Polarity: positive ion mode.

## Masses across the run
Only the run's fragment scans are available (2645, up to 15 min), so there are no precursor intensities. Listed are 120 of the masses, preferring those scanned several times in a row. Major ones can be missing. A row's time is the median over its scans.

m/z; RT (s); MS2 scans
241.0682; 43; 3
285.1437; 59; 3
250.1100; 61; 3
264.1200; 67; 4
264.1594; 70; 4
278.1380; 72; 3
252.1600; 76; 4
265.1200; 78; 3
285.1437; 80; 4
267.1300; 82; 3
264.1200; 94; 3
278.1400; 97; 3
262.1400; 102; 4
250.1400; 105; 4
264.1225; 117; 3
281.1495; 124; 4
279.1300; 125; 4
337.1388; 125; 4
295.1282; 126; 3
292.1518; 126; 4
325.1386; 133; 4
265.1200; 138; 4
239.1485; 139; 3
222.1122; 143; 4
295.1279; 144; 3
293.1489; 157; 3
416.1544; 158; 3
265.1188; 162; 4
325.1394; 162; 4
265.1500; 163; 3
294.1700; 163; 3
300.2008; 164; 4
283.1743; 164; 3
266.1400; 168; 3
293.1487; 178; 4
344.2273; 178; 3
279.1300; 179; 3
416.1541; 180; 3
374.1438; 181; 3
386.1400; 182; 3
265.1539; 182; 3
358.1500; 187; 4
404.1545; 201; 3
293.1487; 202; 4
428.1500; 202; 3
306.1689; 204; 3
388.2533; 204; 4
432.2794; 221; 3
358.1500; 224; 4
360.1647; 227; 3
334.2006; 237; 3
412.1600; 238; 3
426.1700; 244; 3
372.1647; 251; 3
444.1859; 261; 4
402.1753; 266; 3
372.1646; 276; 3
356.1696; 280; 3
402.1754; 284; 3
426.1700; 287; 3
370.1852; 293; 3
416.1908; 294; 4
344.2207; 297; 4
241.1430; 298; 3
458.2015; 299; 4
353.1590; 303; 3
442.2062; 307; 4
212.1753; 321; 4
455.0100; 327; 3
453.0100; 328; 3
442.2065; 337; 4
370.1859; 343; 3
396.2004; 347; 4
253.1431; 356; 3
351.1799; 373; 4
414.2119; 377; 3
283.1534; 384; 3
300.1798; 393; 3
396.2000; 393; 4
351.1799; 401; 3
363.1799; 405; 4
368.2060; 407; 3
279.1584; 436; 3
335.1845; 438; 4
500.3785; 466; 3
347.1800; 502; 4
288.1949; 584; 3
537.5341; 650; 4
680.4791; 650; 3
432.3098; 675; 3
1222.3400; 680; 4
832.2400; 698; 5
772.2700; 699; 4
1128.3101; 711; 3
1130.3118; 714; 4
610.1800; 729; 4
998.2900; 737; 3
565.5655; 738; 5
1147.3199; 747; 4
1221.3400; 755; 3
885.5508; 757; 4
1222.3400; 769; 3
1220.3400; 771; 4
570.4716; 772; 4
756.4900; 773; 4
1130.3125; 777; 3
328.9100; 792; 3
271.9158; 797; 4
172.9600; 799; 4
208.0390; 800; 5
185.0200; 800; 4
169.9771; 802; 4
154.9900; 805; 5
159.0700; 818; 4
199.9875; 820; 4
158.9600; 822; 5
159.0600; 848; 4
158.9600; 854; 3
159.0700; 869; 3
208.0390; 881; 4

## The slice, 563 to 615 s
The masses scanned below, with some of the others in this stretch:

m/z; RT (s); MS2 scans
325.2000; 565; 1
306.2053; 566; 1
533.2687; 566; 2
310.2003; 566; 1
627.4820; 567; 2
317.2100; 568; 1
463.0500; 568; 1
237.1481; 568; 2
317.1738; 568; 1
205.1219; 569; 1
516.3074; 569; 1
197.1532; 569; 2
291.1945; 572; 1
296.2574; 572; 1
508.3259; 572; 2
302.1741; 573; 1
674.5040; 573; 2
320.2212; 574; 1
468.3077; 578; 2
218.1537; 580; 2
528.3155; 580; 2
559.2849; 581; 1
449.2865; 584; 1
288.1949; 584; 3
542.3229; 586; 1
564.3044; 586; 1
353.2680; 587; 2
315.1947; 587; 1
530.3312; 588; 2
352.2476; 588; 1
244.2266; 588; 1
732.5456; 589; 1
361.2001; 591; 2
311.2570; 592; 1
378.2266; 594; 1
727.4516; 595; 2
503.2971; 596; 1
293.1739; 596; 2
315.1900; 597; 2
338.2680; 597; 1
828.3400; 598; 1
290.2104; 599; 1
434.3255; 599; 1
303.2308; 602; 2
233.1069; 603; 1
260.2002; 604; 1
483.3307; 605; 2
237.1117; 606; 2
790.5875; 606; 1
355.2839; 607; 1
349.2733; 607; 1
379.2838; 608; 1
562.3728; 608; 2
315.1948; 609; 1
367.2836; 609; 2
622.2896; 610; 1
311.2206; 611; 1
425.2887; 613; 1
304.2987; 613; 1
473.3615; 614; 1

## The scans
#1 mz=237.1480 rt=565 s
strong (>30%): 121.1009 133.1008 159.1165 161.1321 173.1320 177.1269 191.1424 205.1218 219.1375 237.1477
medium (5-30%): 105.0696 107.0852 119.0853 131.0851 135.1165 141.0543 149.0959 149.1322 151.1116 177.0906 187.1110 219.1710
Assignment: C14H21O3+; most likely C14H20O3 as [M+H]+. No structure assigned. Estimated probability 0.87.
Peaks:
- 105.0696 C8H9+
- 107.0852 C8H11+
- 119.0853 C9H11+
- 131.0851 C10H11+
- 135.1165 C10H15+
- 141.0543 C7H9O3+
- 149.0959 C10H13O+
- 149.1322 C11H17+
- 151.1116 C10H15O+
- 159.1165 C12H15+
- 161.1321 C12H17+
- 173.1320 C13H17+
- 177.0906 C11H13O2+
- 177.1269 C12H17O+
- 187.1110 C13H15O+
- 191.1424 C13H19O+
- 205.1218 C13H17O2+
- 219.1375 C14H19O2+
- 237.1477 C14H21O3+ (precursor)

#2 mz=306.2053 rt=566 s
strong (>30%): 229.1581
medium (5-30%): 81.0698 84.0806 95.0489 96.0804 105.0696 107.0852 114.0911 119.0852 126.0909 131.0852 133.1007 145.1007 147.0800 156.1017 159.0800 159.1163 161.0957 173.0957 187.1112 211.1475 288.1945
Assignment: Composition C18H28NO3+; not identified further. Estimated probability 1.00.
Peaks:
- 81.0698 C6H9+
- 84.0806 C5H10N+
- 95.0489 C6H7O+
- 96.0804 C6H10N+
- 105.0696 C8H9+
- 107.0852 C8H11+
- 114.0911 C6H12NO+
- 119.0852 C9H11+
- 126.0909 C7H12NO+
- 131.0852 C10H11+
- 147.0800 C10H11O+
- 156.1017 C8H14NO2+
- 159.0800 C11H11O+
- 159.1163 C12H15+
- 161.0957 C11H13O+
- 173.0957 C12H13O+
- 187.1112 C13H15O+
- 211.1475 C16H19+
- 229.1581 C16H21O+
- 288.1945 C18H26NO2+

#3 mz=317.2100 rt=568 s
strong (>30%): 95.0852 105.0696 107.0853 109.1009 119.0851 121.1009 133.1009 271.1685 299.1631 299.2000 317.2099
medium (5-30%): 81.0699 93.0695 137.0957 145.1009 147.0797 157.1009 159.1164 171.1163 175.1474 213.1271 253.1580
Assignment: Composition C20H29O3+; not identified further. Estimated probability 1.00.
Peaks:
- 81.0699 C6H9+
- 93.0695 C7H9+
- 95.0852 C7H11+
- 105.0696 C8H9+
- 107.0853 C8H11+
- 109.1009 C8H13+
- 119.0851 C9H11+
- 137.0957 C9H13O+
- 147.0797 C10H11O+
- 157.1009 C12H13+
- 159.1164 C12H15+
- 171.1163 C13H15+
- 175.1474 C13H19+
- 213.1271 C15H17O+
- 253.1580 C18H21O+
- 271.1685 C18H23O2+
- 299.2000 C20H27O2+
- 317.2099 C20H29O3+ (precursor)

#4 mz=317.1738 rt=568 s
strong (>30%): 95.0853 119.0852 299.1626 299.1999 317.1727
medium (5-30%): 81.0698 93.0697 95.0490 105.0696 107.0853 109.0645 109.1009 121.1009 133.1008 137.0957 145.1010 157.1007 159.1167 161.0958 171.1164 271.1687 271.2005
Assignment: Composition C19H25O4+; not identified further. Estimated probability 1.00.
Peaks:
- 81.0698 C6H9+
- 93.0697 C7H9+
- 95.0490 C6H7O+
- 95.0853 C7H11+
- 105.0696 C8H9+
- 107.0853 C8H11+
- 109.0645 C7H9O+
- 109.1009 C8H13+
- 119.0852 C9H11+
- 137.0957 C9H13O+
- 157.1007 C12H13+
- 159.1167 C12H15+
- 161.0958 C11H13O+
- 171.1164 C13H15+
- 271.1687 C18H23O2+
- 299.1626 C19H23O3+
- 317.1727 C19H25O4+ (precursor)

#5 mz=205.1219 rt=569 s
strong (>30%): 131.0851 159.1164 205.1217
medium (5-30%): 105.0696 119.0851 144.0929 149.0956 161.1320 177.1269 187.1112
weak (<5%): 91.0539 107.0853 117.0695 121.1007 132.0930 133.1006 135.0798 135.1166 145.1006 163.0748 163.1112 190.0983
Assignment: Composition C13H17O2+; not identified further. Estimated probability 1.00.
Peaks:
- 105.0696 C8H9+
- 117.0695 C9H9+
- 119.0851 C9H11+
- 131.0851 C10H11+
- 149.0956 C10H13O+
- 159.1164 C12H15+
- 161.1320 C12H17+
- 163.0748 C10H11O2+
- 177.1269 C12H17O+
- 187.1112 C13H15O+
- 205.1217 C13H17O2+ (precursor)

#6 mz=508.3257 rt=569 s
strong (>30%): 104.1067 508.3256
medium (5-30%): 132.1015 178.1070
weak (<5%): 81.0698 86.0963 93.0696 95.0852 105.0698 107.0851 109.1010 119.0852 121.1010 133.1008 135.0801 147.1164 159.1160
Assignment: Composition C28H46NO7+; not identified further. Estimated probability 0.93.
Peaks:
- 86.0963 C5H12N+
- 104.1067 C5H14NO+
- 132.1015 C6H14NO2+
- 178.1070 C7H16NO4+
- 508.3256 C28H46NO7+ (precursor)

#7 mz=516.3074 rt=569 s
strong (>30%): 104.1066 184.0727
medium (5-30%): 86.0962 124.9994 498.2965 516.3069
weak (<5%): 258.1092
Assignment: Fragments are those of a lysophosphatidylcholine. Mass fits LPC 18:4, C26H46NO7P, as [M+H]+.
Peaks:
- 86.0962 C5H12N+
- 104.1066 C5H14NO+
- 124.9994 C2H6O4P+
- 184.0727 C5H15NO4P+
- 498.2965 C26H45NO6P+
- 516.3069 C26H47NO7P+ (precursor)

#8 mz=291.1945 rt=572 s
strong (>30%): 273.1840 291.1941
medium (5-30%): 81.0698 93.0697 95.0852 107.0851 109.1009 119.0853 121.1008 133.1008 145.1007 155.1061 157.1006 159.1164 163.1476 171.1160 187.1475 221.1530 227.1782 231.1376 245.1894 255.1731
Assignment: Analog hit: parthenolide | C=C1C(=O)OC2C1CCC(C)=CCCC1(C)OC21 | [M+H]+ | delta +42.0470 | +C3H6. Formula C18H26O3, [M+H]+. The link is tentative.
Peaks:
- 81.0698 C6H9+
- 93.0697 C7H9+
- 95.0852 C7H11+
- 107.0851 C8H11+
- 109.1009 C8H13+
- 119.0853 C9H11+
- 157.1006 C12H13+
- 159.1164 C12H15+
- 163.1476 C12H19+
- 171.1160 C13H15+
- 187.1475 C14H19+
- 227.1782 C17H23+
- 231.1376 C15H19O2+
- 245.1894 C17H25O+
- 255.1731 C18H23O+
- 273.1840 C18H25O2+
- 291.1941 C18H27O3+ (precursor)

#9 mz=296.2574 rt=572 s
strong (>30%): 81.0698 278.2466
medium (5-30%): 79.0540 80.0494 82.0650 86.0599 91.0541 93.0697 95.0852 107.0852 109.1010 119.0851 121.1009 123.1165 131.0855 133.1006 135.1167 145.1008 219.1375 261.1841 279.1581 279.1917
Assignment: Composition C18H34NO2+; not identified further. Estimated probability 0.99.
Peaks:
- 79.0540 C6H7+
- 80.0494 C5H6N+
- 81.0698 C6H9+
- 82.0650 C5H8N+
- 86.0599 C4H8NO+
- 91.0541 C7H7+
- 93.0697 C7H9+
- 95.0852 C7H11+
- 107.0852 C8H11+
- 109.1010 C8H13+
- 119.0851 C9H11+
- 123.1165 C9H15+
- 131.0855 C10H11+
- 135.1167 C10H15+
- 278.2466 C18H32NO+

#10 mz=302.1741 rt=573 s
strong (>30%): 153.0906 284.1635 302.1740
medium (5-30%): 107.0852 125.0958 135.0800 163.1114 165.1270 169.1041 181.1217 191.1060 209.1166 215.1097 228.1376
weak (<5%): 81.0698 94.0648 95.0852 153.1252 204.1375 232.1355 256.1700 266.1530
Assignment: Composition C18H24NO3+; not identified further. Estimated probability 0.99.
Peaks:
- 107.0852 C8H11+
- 125.0958 C8H13O+
- 135.0800 C9H11O+
- 153.0906 C9H13O2+
- 163.1114 C11H15O+
- 165.1270 C11H17O+
- 181.1217 C11H17O2+
- 191.1060 C12H15O2+
- 209.1166 C12H17O3+
- 228.1376 C15H18NO+
- 284.1635 C18H22NO2+
- 302.1740 C18H24NO3+ (precursor)

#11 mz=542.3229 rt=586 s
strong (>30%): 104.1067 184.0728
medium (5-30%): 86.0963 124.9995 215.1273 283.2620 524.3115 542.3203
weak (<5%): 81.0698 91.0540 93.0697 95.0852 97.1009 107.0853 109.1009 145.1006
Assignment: Level 3: LPC 20:5 | C28H48NO7P | [M+H]+.
Peaks:
- 86.0963 C5H12N+
- 104.1067 C5H14NO+
- 124.9995 C2H6O4P+
- 184.0728 C5H15NO4P+
- 215.1273 C11H19O4+
- 283.2620 C18H35O2+
- 524.3115 C28H47NO6P+
- 542.3203 C28H49NO7P+ (precursor)

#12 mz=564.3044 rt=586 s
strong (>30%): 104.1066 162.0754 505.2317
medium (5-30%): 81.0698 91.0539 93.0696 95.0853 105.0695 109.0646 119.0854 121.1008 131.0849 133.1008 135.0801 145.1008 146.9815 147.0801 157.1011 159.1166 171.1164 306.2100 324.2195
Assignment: Appears at about the same time as scan 11, and together they fit one molecule, C28H48NO7P, as [M+H]+ there and [M+Na]+ here. That would make the ion C28H48NNaO7P+.
Peaks:
- 81.0698 C6H9+
- 91.0539 C7H7+
- 93.0696 C7H9+
- 95.0853 C7H11+
- 104.1066 C5H14NO+
- 105.0695 C8H9+
- 109.0646 C7H9O+
- 119.0854 C9H11+
- 131.0849 C10H11+
- 135.0801 C9H11O+
- 146.9815 C2H5NaO4P+
- 147.0801 C10H11O+
- 157.1011 C12H13+
- 159.1166 C12H15+
- 162.0754 C6H12NO4+
- 171.1164 C13H15+
- 505.2317 C25H39NaO7P+

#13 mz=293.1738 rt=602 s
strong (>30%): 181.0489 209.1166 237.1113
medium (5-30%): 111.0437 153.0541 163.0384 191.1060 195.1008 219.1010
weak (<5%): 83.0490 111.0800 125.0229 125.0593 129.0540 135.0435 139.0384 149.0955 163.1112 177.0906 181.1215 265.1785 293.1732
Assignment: C17H25O4+; most likely C17H24O4 as [M+H]+. No structure assigned. Estimated probability 0.84.
Peaks:
- 111.0437 C6H7O2+
- 153.0541 C8H9O3+
- 163.0384 C9H7O3+
- 181.0489 C9H9O4+
- 191.1060 C12H15O2+
- 195.1008 C11H15O3+
- 209.1166 C12H17O3+
- 219.1010 C13H15O3+
- 237.1113 C13H17O4+
- 293.1732 C17H25O4+ (precursor)

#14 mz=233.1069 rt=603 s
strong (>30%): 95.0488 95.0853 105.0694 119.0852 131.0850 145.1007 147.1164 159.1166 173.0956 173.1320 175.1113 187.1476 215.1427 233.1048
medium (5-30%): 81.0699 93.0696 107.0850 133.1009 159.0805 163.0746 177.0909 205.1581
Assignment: Tentative composition C16H13N2+. The call may need more than this one scan.

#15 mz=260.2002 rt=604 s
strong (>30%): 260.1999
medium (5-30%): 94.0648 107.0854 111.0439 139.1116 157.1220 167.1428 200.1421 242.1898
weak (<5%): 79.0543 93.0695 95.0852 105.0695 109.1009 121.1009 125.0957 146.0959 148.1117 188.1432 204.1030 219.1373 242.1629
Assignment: Composition C17H26NO+; not identified further. Estimated probability 0.97.
Peaks:
- 79.0543 C6H7+
- 93.0695 C7H9+
- 94.0648 C6H8N+
- 95.0852 C7H11+
- 107.0854 C8H11+
- 109.1009 C8H13+
- 125.0957 C8H13O+
- 139.1116 C9H15O+
- 146.0959 C10H12N+
- 148.1117 C10H14N+
- 167.1428 C11H19O+
- 188.1432 C13H18N+
- 200.1421 C14H18N+
- 242.1898 C17H24N+
- 260.1999 C17H26NO+ (precursor)

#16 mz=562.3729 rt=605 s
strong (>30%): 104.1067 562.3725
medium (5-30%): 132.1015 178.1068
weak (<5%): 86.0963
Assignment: Tentatively LDGCC 22:6, CCC=CCC=CCC=CCC=CCC=CCC=CCCC(=O)OCC(O)COC(OCC[N+](C)(C)C)C(=O)[O-] or a related isomer (C32H51NO7, [M+H]+). Estimated probability 0.66. Class: Glycerolipids.
Peaks:
- 86.0963 C5H12N+
- 104.1067 C5H14NO+
- 132.1015 C6H14NO2+
- 178.1068 C7H16NO4+
- 562.3725 C32H52NO7+ (precursor)

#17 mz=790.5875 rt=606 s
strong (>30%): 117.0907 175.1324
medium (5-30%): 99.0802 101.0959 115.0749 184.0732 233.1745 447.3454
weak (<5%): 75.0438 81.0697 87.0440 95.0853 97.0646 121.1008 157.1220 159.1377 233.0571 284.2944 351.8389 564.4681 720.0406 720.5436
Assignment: [M+NH4]+ of C39H80O14, probably CC(O)COC(C)COC(C)COC(C)COC(C)COC(C)COC(C)COC(C)COC(C)COC(C)COC(C)COC(C)COC(C)CO. Estimated probability 0.76. Class: Organooxygen compounds.
Peaks:
- 97.0646 C6H9O+
- 99.0802 C6H11O+
- 101.0959 C6H13O+
- 115.0749 C6H11O2+
- 117.0907 C6H13O2+
- 157.1220 C9H17O2+
- 175.1324 C9H19O3+
- 233.1745 C12H25O4+
Ranked candidates for C39H80O14 [M+NH4]+:
- CC(O)COC(C)COC(C)COC(C)COC(C)COC(C)COC(C)COC(C)COC(C)COC(C)COC(C)COC(C)COC(C)CO, p=0.76
- something else, p=0.24

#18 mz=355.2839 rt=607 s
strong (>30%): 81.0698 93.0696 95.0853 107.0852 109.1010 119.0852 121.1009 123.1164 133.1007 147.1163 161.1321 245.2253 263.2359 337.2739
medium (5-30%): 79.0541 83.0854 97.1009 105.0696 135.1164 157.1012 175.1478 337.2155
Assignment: C21H39O4+; most likely C21H38O4 as [M+H]+. No structure assigned. Estimated probability 0.92.
Peaks:
- 79.0541 C6H7+
- 81.0698 C6H9+
- 83.0854 C6H11+
- 93.0696 C7H9+
- 95.0853 C7H11+
- 97.1009 C7H13+
- 105.0696 C8H9+
- 107.0852 C8H11+
- 109.1010 C8H13+
- 119.0852 C9H11+
- 123.1164 C9H15+
- 135.1164 C10H15+
- 147.1163 C11H15+
- 157.1012 C12H13+
- 161.1321 C12H17+
- 175.1478 C13H19+
- 245.2253 C18H29+
- 263.2359 C18H31O+
- 337.2739 C21H37O3+

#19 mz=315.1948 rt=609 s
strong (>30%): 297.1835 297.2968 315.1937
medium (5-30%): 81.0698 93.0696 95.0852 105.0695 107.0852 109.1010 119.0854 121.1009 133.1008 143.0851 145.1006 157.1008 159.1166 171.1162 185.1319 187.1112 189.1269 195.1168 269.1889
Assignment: Composition C20H27O3+; not identified further. Estimated probability 1.00.
Peaks:
- 81.0698 C6H9+
- 93.0696 C7H9+
- 95.0852 C7H11+
- 105.0695 C8H9+
- 107.0852 C8H11+
- 109.1010 C8H13+
- 119.0854 C9H11+
- 143.0851 C11H11+
- 157.1008 C12H13+
- 159.1166 C12H15+
- 171.1162 C13H15+
- 185.1319 C14H17+
- 187.1112 C13H15O+
- 189.1269 C13H17O+
- 195.1168 C15H15+
- 269.1889 C19H25O+
- 297.1835 C20H25O2+
- 315.1937 C20H27O3+ (precursor)

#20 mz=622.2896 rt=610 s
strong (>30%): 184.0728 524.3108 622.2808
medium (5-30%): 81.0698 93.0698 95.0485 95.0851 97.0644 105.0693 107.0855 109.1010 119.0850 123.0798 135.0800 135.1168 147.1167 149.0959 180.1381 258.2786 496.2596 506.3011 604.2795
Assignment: Neutral losses: H2O to 604.2795. Small ions: 149.0959 C10H13O+, 147.1167 C11H15+, 135.1168 C10H15+, 135.0800 C9H11O+, 123.0798 C8H11O+, 119.0850 C9H11+, 109.1010 C8H13+, 107.0855 C8H11+, 105.0693 C8H9+, 97.0644 C6H9O+, 95.0851 C7H11+, 95.0485 C6H7O+, 93.0698 C7H9+, 81.0698 C6H9+. Formula candidates: C33H46NNaO7P+ 0.17; C35H45NO7P+ 0.14. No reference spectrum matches.

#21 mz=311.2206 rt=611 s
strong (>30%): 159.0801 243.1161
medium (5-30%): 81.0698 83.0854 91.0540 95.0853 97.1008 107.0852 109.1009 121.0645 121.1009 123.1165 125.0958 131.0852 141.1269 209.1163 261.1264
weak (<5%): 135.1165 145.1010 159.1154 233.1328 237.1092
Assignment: Tentative composition C18H31O4+. Estimated probability 0.75.
Peaks:
- 81.0698 C6H9+
- 83.0854 C6H11+
- 91.0540 C7H7+
- 95.0853 C7H11+
- 97.1008 C7H13+
- 107.0852 C8H11+
- 109.1009 C8H13+
- 121.0645 C8H9O+
- 123.1165 C9H15+
- 125.0958 C8H13O+
- 131.0852 C10H11+
- 141.1269 C9H17O+
- 159.0801 C11H11O+
- 209.1163 C12H17O3+

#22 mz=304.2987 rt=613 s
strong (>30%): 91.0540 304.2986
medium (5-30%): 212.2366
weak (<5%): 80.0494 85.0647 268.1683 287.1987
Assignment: C21H38N+; most likely C21H38N as [M]+. No structure assigned. Estimated probability 0.83. Class: Benzene and substituted derivatives.
Peaks:
- 80.0494 C5H6N+
- 91.0540 C7H7+
- 212.2366 C14H30N+
- 304.2986 C21H38N+ (precursor)

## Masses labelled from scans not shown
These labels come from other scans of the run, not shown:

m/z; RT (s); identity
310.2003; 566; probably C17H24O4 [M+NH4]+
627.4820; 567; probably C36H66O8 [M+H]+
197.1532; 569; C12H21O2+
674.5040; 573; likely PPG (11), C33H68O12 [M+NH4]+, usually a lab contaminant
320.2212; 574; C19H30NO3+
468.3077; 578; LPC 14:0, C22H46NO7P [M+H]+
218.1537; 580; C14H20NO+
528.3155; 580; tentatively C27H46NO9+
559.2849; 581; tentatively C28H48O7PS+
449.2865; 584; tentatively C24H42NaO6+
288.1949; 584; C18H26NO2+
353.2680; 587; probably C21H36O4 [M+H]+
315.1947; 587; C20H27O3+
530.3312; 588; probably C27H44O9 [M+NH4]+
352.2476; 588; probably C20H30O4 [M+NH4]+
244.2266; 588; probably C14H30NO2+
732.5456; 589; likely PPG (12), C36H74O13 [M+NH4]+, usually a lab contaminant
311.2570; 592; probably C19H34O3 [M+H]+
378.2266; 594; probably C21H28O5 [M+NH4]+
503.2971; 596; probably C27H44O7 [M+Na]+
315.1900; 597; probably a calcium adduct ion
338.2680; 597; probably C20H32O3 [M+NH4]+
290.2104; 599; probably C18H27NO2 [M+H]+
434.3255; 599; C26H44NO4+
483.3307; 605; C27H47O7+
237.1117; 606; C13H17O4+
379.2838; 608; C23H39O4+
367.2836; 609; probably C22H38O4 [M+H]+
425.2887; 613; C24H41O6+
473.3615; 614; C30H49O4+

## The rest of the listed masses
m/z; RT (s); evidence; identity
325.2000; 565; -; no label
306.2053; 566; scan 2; C18H28NO3+
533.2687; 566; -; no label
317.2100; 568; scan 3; C20H29O3+
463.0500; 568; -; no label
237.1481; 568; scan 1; probably C14H20O3 [M+H]+
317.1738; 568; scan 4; C19H25O4+
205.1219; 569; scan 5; C13H17O2+
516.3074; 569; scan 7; LPC 18:4, C26H46NO7P [M+H]+
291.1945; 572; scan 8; probably C18H26O3 [M+H]+
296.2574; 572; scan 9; C18H34NO2+
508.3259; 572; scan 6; C28H46NO7+
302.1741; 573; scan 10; C18H24NO3+
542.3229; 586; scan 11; LPC 20:5, C28H48NO7P [M+H]+
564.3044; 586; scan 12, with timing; probably [M+Na]+ of the molecule that gives 542.3229 (LPC 20:5)
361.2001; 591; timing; probably [M+H]+ of the molecule that gives 378.2266 (C21H28O5)
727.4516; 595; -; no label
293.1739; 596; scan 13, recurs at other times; probably C17H24O4 [M+H]+ (perhaps background, or a peak's tail)
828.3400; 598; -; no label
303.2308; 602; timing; probably [M+H-H2O]+ of the molecule that gives 338.2680 (C20H32O3)
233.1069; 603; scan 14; tentatively C16H13N2+
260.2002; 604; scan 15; C17H26NO+
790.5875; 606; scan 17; likely CC(O)COC(C)COC(C)COC(C)COC(C)COC(C)COC(C)COC(C)COC(C)COC(C)COC(C)COC(C)COC(C)CO, C39H80O14 [M+NH4]+, usually a lab contaminant
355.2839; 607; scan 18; probably C21H38O4 [M+H]+
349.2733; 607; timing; probably [M+H-H2O]+ of the molecule that gives 367.2836 (C22H38O4)
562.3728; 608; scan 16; tentatively LDGCC 22:6 or an isomer, C32H51NO7 [M+H]+
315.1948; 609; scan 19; C20H27O3+
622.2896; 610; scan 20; no label
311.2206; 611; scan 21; tentatively C18H31O4+
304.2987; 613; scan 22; probably C21H38N [M]+

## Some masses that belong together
- At 586 s, 2 masses probably come from one molecule, LPC 20:5 (C28H48NO7P): 542.3229 [M+H]+ and 564.3044 [M+Na]+.
- At 594 s, 2 masses probably come from one molecule, C21H28O5: 378.2266 [M+NH4]+ and 361.2001 [M+H]+.
- At 597 s, 2 masses probably come from one molecule, C20H32O3: 338.2680 [M+NH4]+ and 303.2308 [M+H-H2O]+.
- At 609 s, 2 masses probably come from one molecule, C22H38O4: 367.2836 [M+H]+ and 349.2733 [M+H-H2O]+.